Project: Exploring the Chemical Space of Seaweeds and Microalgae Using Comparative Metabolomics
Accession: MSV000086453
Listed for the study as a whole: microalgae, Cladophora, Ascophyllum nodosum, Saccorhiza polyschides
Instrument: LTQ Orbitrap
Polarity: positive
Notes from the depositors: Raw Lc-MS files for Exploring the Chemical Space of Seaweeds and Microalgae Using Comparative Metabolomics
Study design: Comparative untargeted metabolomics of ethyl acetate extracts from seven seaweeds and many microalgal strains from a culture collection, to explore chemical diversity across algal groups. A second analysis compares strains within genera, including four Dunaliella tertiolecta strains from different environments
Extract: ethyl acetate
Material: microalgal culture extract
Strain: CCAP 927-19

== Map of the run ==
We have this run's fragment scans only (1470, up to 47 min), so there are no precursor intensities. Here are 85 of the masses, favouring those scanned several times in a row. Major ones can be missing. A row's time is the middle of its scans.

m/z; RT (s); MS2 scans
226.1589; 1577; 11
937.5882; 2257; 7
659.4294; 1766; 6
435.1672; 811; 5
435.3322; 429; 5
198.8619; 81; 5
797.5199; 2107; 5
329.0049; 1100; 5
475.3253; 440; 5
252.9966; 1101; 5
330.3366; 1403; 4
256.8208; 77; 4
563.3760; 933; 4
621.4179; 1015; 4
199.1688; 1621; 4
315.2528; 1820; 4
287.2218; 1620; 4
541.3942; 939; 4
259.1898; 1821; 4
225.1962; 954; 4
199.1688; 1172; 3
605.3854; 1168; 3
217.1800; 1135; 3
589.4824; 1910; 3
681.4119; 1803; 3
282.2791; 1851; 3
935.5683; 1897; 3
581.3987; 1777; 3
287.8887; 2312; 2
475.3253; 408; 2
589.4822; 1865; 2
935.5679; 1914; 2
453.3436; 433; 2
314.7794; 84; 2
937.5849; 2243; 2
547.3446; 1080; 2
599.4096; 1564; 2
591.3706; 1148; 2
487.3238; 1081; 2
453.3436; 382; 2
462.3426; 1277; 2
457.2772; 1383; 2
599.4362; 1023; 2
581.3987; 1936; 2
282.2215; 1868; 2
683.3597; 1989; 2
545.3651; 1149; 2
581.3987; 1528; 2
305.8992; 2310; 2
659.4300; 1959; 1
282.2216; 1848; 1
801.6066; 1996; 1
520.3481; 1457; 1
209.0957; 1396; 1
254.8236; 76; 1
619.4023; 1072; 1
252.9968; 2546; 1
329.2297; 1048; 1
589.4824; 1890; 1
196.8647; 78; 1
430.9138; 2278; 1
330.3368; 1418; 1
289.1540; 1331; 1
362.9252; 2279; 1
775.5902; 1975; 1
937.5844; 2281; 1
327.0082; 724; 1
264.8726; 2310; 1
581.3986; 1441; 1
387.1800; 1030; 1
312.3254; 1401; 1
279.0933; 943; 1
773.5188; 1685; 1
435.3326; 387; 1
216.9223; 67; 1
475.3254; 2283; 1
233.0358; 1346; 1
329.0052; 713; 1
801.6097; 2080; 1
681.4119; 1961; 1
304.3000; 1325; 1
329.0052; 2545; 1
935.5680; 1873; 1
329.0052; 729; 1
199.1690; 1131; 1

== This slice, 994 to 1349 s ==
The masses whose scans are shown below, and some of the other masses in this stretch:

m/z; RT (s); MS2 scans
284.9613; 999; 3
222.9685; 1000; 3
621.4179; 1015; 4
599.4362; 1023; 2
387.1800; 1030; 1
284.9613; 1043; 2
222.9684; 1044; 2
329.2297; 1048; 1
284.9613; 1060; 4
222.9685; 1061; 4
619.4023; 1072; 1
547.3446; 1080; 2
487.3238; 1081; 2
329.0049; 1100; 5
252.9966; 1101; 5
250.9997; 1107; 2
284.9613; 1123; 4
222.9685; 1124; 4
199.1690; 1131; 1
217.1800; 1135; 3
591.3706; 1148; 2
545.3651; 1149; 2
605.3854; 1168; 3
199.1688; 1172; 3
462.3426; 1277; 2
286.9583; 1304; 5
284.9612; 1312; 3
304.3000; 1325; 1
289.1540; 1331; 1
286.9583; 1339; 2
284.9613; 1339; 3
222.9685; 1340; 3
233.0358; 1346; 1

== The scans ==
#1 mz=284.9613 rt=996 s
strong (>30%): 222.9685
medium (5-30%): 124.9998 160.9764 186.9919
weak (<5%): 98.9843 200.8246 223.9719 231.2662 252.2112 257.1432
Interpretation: Tris(2-chloroethyl) phosphate, C6H12Cl3O4P, [M+H]+, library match (level 2). SMILES ClCCOP(=O)(OCCCl)OCCCl

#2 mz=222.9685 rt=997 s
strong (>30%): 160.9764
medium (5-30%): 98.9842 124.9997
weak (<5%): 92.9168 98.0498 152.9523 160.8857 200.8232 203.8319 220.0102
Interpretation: The ion is C4H10Cl2O4P+. May be an in-source fragment.

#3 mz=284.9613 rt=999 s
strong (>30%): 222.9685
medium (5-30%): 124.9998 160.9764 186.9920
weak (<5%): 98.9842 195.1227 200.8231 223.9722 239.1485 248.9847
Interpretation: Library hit: Tris(2-chloroethyl) phosphate; C6H12Cl3O4P; [M+H]+; O=P(OCCCl)(OCCCl)OCCCl. Regioisomers cannot be ruled out by MS2. Compound class: Organic acids and derivatives / Organic phosphoric acids and derivatives.
Annotated peaks: 248.9847 C6H12Cl2O4P+

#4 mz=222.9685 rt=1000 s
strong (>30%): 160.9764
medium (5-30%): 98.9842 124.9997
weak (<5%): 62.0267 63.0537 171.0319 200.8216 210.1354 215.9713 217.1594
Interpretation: The ion is C4H10Cl2O4P+. May be an in-source fragment.

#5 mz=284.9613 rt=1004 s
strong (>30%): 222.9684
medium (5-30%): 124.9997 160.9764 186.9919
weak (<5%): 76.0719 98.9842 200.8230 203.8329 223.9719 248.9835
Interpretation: [M+H]+ of Tris(2-chloroethyl) phosphate (C6H12Cl3O4P); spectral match. O=P(OCCCl)(OCCCl)OCCCl Isomers are not excluded. Class: Organic acids and derivatives > Organic phosphoric acids and derivatives.
Annotated peaks: 248.9835 C6H12Cl2O4P+

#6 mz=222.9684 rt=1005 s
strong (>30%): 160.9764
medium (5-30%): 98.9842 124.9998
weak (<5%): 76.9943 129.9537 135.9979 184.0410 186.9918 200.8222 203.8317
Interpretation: The ion is C4H10Cl2O4P+. May be an in-source fragment.

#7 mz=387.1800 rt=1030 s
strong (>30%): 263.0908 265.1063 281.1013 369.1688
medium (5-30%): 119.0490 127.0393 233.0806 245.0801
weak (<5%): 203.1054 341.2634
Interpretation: Ion formula probably C22H27O6+.
Annotated peaks: 119.0490 C8H7O+; 127.0393 C6H7O3+; 233.0806 C13H13O4+; 245.0801 C14H13O4+; 263.0908 C14H15O5+; 265.1063 C14H17O5+; 281.1013 C14H17O6+; 369.1688 C22H25O5+

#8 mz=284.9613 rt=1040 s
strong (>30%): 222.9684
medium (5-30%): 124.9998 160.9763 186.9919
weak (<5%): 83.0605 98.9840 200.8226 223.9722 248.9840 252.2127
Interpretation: C6H12Cl3O4P, seen as [M+H]+. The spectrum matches Tris(2-chloroethyl) phosphate, O=P(OCCCl)(OCCCl)OCCCl (MSI level 2).
Annotated peaks: 248.9840 C6H12Cl2O4P+

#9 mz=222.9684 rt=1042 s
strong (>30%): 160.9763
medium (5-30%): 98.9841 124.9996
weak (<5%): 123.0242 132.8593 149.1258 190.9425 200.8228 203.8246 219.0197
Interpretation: The ion is C4H10Cl2O4P+. May be an in-source fragment.

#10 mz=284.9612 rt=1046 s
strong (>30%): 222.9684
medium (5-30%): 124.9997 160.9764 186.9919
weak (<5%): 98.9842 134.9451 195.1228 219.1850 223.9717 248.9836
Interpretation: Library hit: Tris(2-chloroethyl) phosphate; C6H12Cl3O4P; [M+H]+; O=P(OCCCl)(OCCCl)OCCCl. No standard was run, so an isomer is possible. (Organic phosphoric acids and derivatives).
Annotated peaks: 248.9836 C6H12Cl2O4P+

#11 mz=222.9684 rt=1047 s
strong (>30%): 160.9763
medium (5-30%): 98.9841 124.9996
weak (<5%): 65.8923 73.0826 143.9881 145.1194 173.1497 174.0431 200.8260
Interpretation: The ion is C4H10Cl2O4P+. May be an in-source fragment.

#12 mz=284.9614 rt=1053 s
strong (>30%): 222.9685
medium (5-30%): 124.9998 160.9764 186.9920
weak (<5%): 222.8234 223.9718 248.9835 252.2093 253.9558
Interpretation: [M+H]+ of Tris(2-chloroethyl) phosphate (C6H12Cl3O4P); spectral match. O=P(OCCCl)(OCCCl)OCCCl. (Organic phosphoric acids and derivatives).
Annotated peaks: 248.9835 C6H12Cl2O4P+

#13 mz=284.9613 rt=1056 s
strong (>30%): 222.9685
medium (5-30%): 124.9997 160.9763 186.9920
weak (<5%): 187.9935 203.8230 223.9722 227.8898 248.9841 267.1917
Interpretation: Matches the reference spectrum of Tris(2-chloroethyl) phosphate. Formula C6H12Cl3O4P, ion [M+H]+, structure O(CCCl)P(=O)(OCCCl)OCCCl. Stereochemistry is not determined. Belongs to Organic acids and derivatives / Organic phosphoric acids and derivatives.
Annotated peaks: 248.9841 C6H12Cl2O4P+

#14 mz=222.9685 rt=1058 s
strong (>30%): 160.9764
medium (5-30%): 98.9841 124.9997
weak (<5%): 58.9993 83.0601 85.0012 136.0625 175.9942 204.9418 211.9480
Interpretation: The ion is C4H10Cl2O4P+. May be an in-source fragment.

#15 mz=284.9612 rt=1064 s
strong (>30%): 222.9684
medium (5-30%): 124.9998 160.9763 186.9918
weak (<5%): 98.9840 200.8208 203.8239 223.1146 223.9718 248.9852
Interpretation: Level 2: Tris(2-chloroethyl) phosphate | C6H12Cl3O4P | [M+H]+ | C(Cl)COP(=O)(OCCCl)OCCCl Isomers are not excluded.
Annotated peaks: 248.9852 C6H12Cl2O4P+

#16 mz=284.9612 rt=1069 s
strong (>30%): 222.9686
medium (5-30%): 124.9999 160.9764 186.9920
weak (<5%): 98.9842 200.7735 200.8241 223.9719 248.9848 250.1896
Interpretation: C6H12Cl3O4P, seen as [M+H]+. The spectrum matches Tris(2-chloroethyl) phosphate, O=P(OCCCl)(OCCCl)OCCCl (MSI level 2). Compound class: Organic phosphoric acids and derivatives.
Annotated peaks: 248.9848 C6H12Cl2O4P+

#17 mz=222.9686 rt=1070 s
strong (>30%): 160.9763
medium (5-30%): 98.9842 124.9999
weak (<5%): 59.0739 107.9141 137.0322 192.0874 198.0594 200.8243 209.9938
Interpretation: The ion is C4H10Cl2O4P+. May be an in-source fragment.

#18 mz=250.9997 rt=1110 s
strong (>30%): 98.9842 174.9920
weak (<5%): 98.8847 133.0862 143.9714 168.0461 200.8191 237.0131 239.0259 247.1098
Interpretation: The ion is C6H14Cl2O4P+. May be an in-source fragment.

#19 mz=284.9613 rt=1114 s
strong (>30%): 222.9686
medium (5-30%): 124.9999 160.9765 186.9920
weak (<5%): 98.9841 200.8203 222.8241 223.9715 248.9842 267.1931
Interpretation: Level 2: Tris(2-chloroethyl) phosphate | C6H12Cl3O4P | [M+H]+ | O=P(OCCCl)(OCCCl)OCCCl. Class: Organic phosphoric acids and derivatives.
Annotated peaks: 248.9842 C6H12Cl2O4P+

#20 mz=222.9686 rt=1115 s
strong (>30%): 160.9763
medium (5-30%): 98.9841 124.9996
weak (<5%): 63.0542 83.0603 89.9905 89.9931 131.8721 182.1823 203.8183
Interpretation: The ion is C4H10Cl2O4P+. May be an in-source fragment.

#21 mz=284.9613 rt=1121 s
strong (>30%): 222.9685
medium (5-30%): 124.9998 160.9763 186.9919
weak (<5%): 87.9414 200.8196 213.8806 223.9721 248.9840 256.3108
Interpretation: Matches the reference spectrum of Tris(2-chloroethyl) phosphate. Formula C6H12Cl3O4P, ion [M+H]+, structure O=P(OCCCl)(OCCCl)OCCCl.
Annotated peaks: 248.9840 C6H12Cl2O4P+

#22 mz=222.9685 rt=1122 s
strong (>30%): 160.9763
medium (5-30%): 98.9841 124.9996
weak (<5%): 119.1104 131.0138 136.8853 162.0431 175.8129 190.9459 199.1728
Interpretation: The ion is C4H10Cl2O4P+. May be an in-source fragment.

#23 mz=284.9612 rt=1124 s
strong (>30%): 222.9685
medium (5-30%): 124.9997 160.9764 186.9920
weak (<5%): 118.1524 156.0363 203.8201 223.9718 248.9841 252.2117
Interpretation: [M+H]+, C6H12Cl3O4P, O=P(OCCCl)(OCCCl)OCCCl, Tris(2-chloroethyl) phosphate [level 2]. (Organic phosphoric acids and derivatives).
Annotated peaks: 248.9841 C6H12Cl2O4P+

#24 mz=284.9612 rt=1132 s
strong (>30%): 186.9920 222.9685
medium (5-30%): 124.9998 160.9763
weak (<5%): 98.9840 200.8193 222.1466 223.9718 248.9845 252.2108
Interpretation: [M+H]+, C6H12Cl3O4P, O=P(OCCCl)(OCCCl)OCCCl, Tris(2-chloroethyl) phosphate [level 2].
Annotated peaks: 248.9845 C6H12Cl2O4P+

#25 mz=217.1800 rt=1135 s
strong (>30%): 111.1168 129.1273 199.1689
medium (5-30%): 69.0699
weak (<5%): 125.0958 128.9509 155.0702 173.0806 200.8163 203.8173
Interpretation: Likely formula C12H24O3 ([M+H]+, ion C12H25O3+).
Candidates for C12H24O3 [M+H]+, with the chance of each: CC(C)C(=O)OCC(C)(C)C(O)C(C)C: 0.10; 3-hydroxy-2,4,4-trimethylpentyl 2-methylpropanoate, CC(C)C(=O)OCC(C)C(O)C(C)(C)C: 0.03; something else: 0.87
Annotated peaks: 69.0699 C5H9+; 111.1168 C8H15+; 129.1273 C8H17O+; 199.1689 C12H23O2+

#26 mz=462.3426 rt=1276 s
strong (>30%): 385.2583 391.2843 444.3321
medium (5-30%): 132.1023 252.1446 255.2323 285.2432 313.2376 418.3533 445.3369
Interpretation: Likely formula C24H47NO7 ([M+H]+, ion C24H48NO7+).
Candidates for C24H47NO7 [M+H]+, with the chance of each: LDGCC 14:0, CCCCCCCCCCCCCC(=O)OCC(O)COC(OCC[N+](C)(C)C)C(=O)[O-]: 0.24; something else: 0.76
Annotated peaks: 132.1023 C6H14NO2+; 252.1446 C10H22NO6+; 255.2323 C16H31O2+; 285.2432 C17H33O3+; 313.2376 C18H33O4+; 385.2583 C21H37O6+; 391.2843 C24H39O4+; 418.3533 C23H48NO5+; 444.3321 C24H46NO6+

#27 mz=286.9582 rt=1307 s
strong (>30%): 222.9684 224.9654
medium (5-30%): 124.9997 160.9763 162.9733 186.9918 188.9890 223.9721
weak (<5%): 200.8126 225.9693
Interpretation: Ion formula probably C6H13Cl3O4P+. The selected precursor is its M+2 isotope peak.

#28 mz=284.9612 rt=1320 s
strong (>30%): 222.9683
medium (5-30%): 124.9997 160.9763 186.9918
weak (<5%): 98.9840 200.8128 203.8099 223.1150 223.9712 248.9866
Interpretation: [M+H]+ of Tris(2-chloroethyl) phosphate (C6H12Cl3O4P); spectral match. O=P(OCCCl)(OCCCl)OCCCl

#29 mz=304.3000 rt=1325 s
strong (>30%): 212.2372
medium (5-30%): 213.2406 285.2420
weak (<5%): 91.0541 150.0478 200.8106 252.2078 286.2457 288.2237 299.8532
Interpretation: The ion is C21H38N+. Likely class: Benzene and substituted derivatives. A better scan would help confirm this.
Annotated peaks: 212.2372 C14H30N+

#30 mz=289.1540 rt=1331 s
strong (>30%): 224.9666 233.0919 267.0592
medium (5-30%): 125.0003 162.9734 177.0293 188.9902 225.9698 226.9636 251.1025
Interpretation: Likely formula C12H27O4P ([M+Na]+, ion C12H27NaO4P+). Some main peaks are unassigned, so the spectrum may be mixed.

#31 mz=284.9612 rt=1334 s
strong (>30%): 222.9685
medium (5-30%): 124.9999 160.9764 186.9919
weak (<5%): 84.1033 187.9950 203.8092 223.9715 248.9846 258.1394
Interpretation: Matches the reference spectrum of Tris(2-chloroethyl) phosphate. Formula C6H12Cl3O4P, ion [M+H]+, structure O=P(OCCCl)(OCCCl)OCCCl. No standard was run, so an isomer is possible. Compound class: Organic acids and derivatives / Organic phosphoric acids and derivatives.
Annotated peaks: 248.9846 C6H12Cl2O4P+

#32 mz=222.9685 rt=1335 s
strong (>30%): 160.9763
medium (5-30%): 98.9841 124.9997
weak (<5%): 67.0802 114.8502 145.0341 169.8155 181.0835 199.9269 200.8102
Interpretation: The ion is C4H10Cl2O4P+. May be an in-source fragment.

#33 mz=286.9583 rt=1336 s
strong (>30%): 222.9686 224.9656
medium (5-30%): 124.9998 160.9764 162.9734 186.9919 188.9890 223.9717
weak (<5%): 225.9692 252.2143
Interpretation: Ion formula probably C6H13Cl3O4P+. The selected precursor is its M+2 isotope peak.

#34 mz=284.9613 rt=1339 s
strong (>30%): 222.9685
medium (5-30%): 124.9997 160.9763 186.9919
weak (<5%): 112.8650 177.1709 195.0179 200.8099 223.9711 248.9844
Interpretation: Neutral formula C6H12Cl3O4P ([M+H]+); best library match Tris(2-chloroethyl) phosphate, SMILES O=P(OCCCl)(OCCCl)OCCCl. Isomers are not excluded.
Annotated peaks: 248.9844 C6H12Cl2O4P+

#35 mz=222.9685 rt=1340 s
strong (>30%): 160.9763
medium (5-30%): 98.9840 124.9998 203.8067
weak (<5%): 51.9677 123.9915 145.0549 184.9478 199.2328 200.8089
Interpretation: Ion formula probably C4H10Cl2O4P+. Likely class: Organic phosphoric acids and derivatives. May be an in-source fragment.

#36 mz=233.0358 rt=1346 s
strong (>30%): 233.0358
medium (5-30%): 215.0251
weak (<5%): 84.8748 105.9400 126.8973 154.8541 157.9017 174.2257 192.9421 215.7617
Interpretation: Likely inorganic or metal-containing ion.

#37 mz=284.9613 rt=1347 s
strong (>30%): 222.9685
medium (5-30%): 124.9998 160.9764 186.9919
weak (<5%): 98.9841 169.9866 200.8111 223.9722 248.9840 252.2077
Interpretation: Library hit: Tris(2-chloroethyl) phosphate; C6H12Cl3O4P; [M+H]+; O=P(OCCCl)(OCCCl)OCCCl.
Annotated peaks: 248.9840 C6H12Cl2O4P+

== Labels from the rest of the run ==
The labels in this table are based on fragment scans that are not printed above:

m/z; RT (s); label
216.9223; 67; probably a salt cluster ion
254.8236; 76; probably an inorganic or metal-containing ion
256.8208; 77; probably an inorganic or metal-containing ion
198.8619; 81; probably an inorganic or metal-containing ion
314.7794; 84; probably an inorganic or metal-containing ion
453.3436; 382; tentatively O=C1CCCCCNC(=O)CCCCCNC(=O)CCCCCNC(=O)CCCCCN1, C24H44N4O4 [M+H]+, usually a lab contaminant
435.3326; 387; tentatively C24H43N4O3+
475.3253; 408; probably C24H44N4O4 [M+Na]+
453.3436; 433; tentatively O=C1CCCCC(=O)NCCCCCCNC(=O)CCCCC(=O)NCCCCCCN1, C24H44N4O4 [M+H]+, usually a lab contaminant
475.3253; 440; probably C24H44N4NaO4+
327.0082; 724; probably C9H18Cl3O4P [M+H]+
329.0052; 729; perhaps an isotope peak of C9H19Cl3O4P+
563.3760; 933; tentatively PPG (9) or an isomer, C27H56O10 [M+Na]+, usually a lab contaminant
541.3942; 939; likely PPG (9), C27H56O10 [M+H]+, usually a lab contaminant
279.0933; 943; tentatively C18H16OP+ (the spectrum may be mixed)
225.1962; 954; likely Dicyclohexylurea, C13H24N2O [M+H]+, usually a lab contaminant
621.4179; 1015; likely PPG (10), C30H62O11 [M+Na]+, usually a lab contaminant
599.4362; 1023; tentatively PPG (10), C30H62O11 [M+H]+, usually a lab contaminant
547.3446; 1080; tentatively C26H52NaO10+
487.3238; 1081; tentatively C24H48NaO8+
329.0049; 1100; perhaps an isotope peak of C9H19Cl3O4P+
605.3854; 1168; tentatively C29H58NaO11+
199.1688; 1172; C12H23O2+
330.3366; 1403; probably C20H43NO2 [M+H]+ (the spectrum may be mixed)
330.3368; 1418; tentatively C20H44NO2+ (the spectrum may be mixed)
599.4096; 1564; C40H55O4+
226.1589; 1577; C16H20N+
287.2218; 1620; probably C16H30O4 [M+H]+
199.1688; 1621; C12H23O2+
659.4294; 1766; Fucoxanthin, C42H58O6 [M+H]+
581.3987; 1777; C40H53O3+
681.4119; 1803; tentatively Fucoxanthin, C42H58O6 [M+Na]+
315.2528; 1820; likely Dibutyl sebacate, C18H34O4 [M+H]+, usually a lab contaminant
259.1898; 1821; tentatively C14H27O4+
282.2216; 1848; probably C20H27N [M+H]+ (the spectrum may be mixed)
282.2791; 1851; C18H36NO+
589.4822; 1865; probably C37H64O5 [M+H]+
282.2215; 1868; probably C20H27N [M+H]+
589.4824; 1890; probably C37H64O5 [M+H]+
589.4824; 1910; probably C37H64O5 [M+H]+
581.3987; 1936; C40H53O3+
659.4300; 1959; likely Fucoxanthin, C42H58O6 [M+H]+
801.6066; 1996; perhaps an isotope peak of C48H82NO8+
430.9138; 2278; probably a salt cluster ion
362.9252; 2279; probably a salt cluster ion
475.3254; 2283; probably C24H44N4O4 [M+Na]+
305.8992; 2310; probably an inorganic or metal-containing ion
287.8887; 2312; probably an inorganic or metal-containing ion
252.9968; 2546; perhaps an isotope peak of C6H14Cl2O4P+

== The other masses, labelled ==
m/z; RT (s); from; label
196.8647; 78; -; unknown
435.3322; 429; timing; probably [M+H-H2O]+ of the molecule that gives 453.3436 (tentatively O=C1CCCCC(=O)NCCCCCCNC(=O)CCCCC(=O)NCCCCCCN1), usually a lab contaminant
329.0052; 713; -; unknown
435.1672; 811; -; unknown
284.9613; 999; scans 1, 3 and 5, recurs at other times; putatively Tris(2-chloroethyl) phosphate, C6H12Cl3O4P [M+H]+, usually a lab contaminant (perhaps background, or a peak's tail)
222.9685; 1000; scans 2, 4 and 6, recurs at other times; probably C4H10Cl2O4P+ (perhaps background, or a peak's tail)
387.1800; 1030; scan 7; tentatively C22H27O6+
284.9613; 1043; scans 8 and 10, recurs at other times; putatively Tris(2-chloroethyl) phosphate, C6H12Cl3O4P [M+H]+, usually a lab contaminant (perhaps background, or a peak's tail)
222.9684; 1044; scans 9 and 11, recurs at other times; probably C4H10Cl2O4P+ (perhaps background, or a peak's tail)
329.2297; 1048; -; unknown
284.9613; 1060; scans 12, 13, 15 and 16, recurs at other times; putatively Tris(2-chloroethyl) phosphate, C6H12Cl3O4P [M+H]+, usually a lab contaminant (perhaps background, or a peak's tail)
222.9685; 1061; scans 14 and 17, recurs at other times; probably C4H10Cl2O4P+ (perhaps background, or a peak's tail)
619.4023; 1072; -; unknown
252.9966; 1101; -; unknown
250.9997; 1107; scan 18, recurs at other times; probably C6H14Cl2O4P+ (perhaps background, or a peak's tail)
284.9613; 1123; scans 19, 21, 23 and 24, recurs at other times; putatively Tris(2-chloroethyl) phosphate, C6H12Cl3O4P [M+H]+, usually a lab contaminant (perhaps background, or a peak's tail)
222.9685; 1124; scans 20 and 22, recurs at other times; probably C4H10Cl2O4P+ (perhaps background, or a peak's tail)
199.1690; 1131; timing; probably [M+H-H2O]+ of the molecule that gives 217.1800 (C12H24O3)
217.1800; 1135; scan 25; probably C12H24O3 [M+H]+
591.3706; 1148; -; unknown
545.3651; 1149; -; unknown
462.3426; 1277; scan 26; probably C24H47NO7 [M+H]+
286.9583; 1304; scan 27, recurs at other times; perhaps an isotope peak of C6H13Cl3O4P+ (perhaps background, or a peak's tail)
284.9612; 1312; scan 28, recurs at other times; putatively Tris(2-chloroethyl) phosphate, C6H12Cl3O4P [M+H]+, usually a lab contaminant (perhaps background, or a peak's tail)
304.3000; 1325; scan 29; probably C21H38N+
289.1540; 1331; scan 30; probably C12H27O4P [M+Na]+ (the spectrum may be mixed)
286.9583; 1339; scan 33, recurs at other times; perhaps an isotope peak of C6H13Cl3O4P+ (perhaps background, or a peak's tail)
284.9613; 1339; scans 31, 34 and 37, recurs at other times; putatively Tris(2-chloroethyl) phosphate, C6H12Cl3O4P [M+H]+, usually a lab contaminant (perhaps background, or a peak's tail)
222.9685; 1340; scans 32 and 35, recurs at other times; probably C4H10Cl2O4P+ (perhaps background, or a peak's tail)
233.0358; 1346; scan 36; probably an inorganic or metal-containing ion
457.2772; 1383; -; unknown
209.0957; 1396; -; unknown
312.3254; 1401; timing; probably [M+H-H2O]+ of the molecule that gives 330.3366 (C20H43NO2)
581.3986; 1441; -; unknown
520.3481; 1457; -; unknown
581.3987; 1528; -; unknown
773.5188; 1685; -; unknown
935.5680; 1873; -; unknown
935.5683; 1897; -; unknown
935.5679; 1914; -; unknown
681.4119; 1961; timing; probably [M+Na]+ of the molecule that gives 659.4300 (likely Fucoxanthin)
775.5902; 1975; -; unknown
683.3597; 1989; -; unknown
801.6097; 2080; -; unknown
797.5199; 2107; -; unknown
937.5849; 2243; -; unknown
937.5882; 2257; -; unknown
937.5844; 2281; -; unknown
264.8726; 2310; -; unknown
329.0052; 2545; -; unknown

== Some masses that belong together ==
- At 433 s, 2 masses probably come from one molecule, tentatively O=C1CCCCC(=O)NCCCCCCNC(=O)CCCCC(=O)NCCCCCCN1 (C24H44N4O4), usually a lab contaminant: 453.3436 [M+H]+ and 435.3322 [M+H-H2O]+.
- At 1135 s, 2 masses probably come from one molecule, C12H24O3: 217.1800 [M+H]+ and 199.1690 [M+H-H2O]+.
- At 1403 s, 2 masses probably come from one molecule, C20H43NO2: 330.3366 [M+H]+ and 312.3254 [M+H-H2O]+.
- At 1959 s, 2 masses probably come from one molecule, likely Fucoxanthin (C42H58O6): 659.4300 [M+H]+ and 681.4119 [M+Na]+.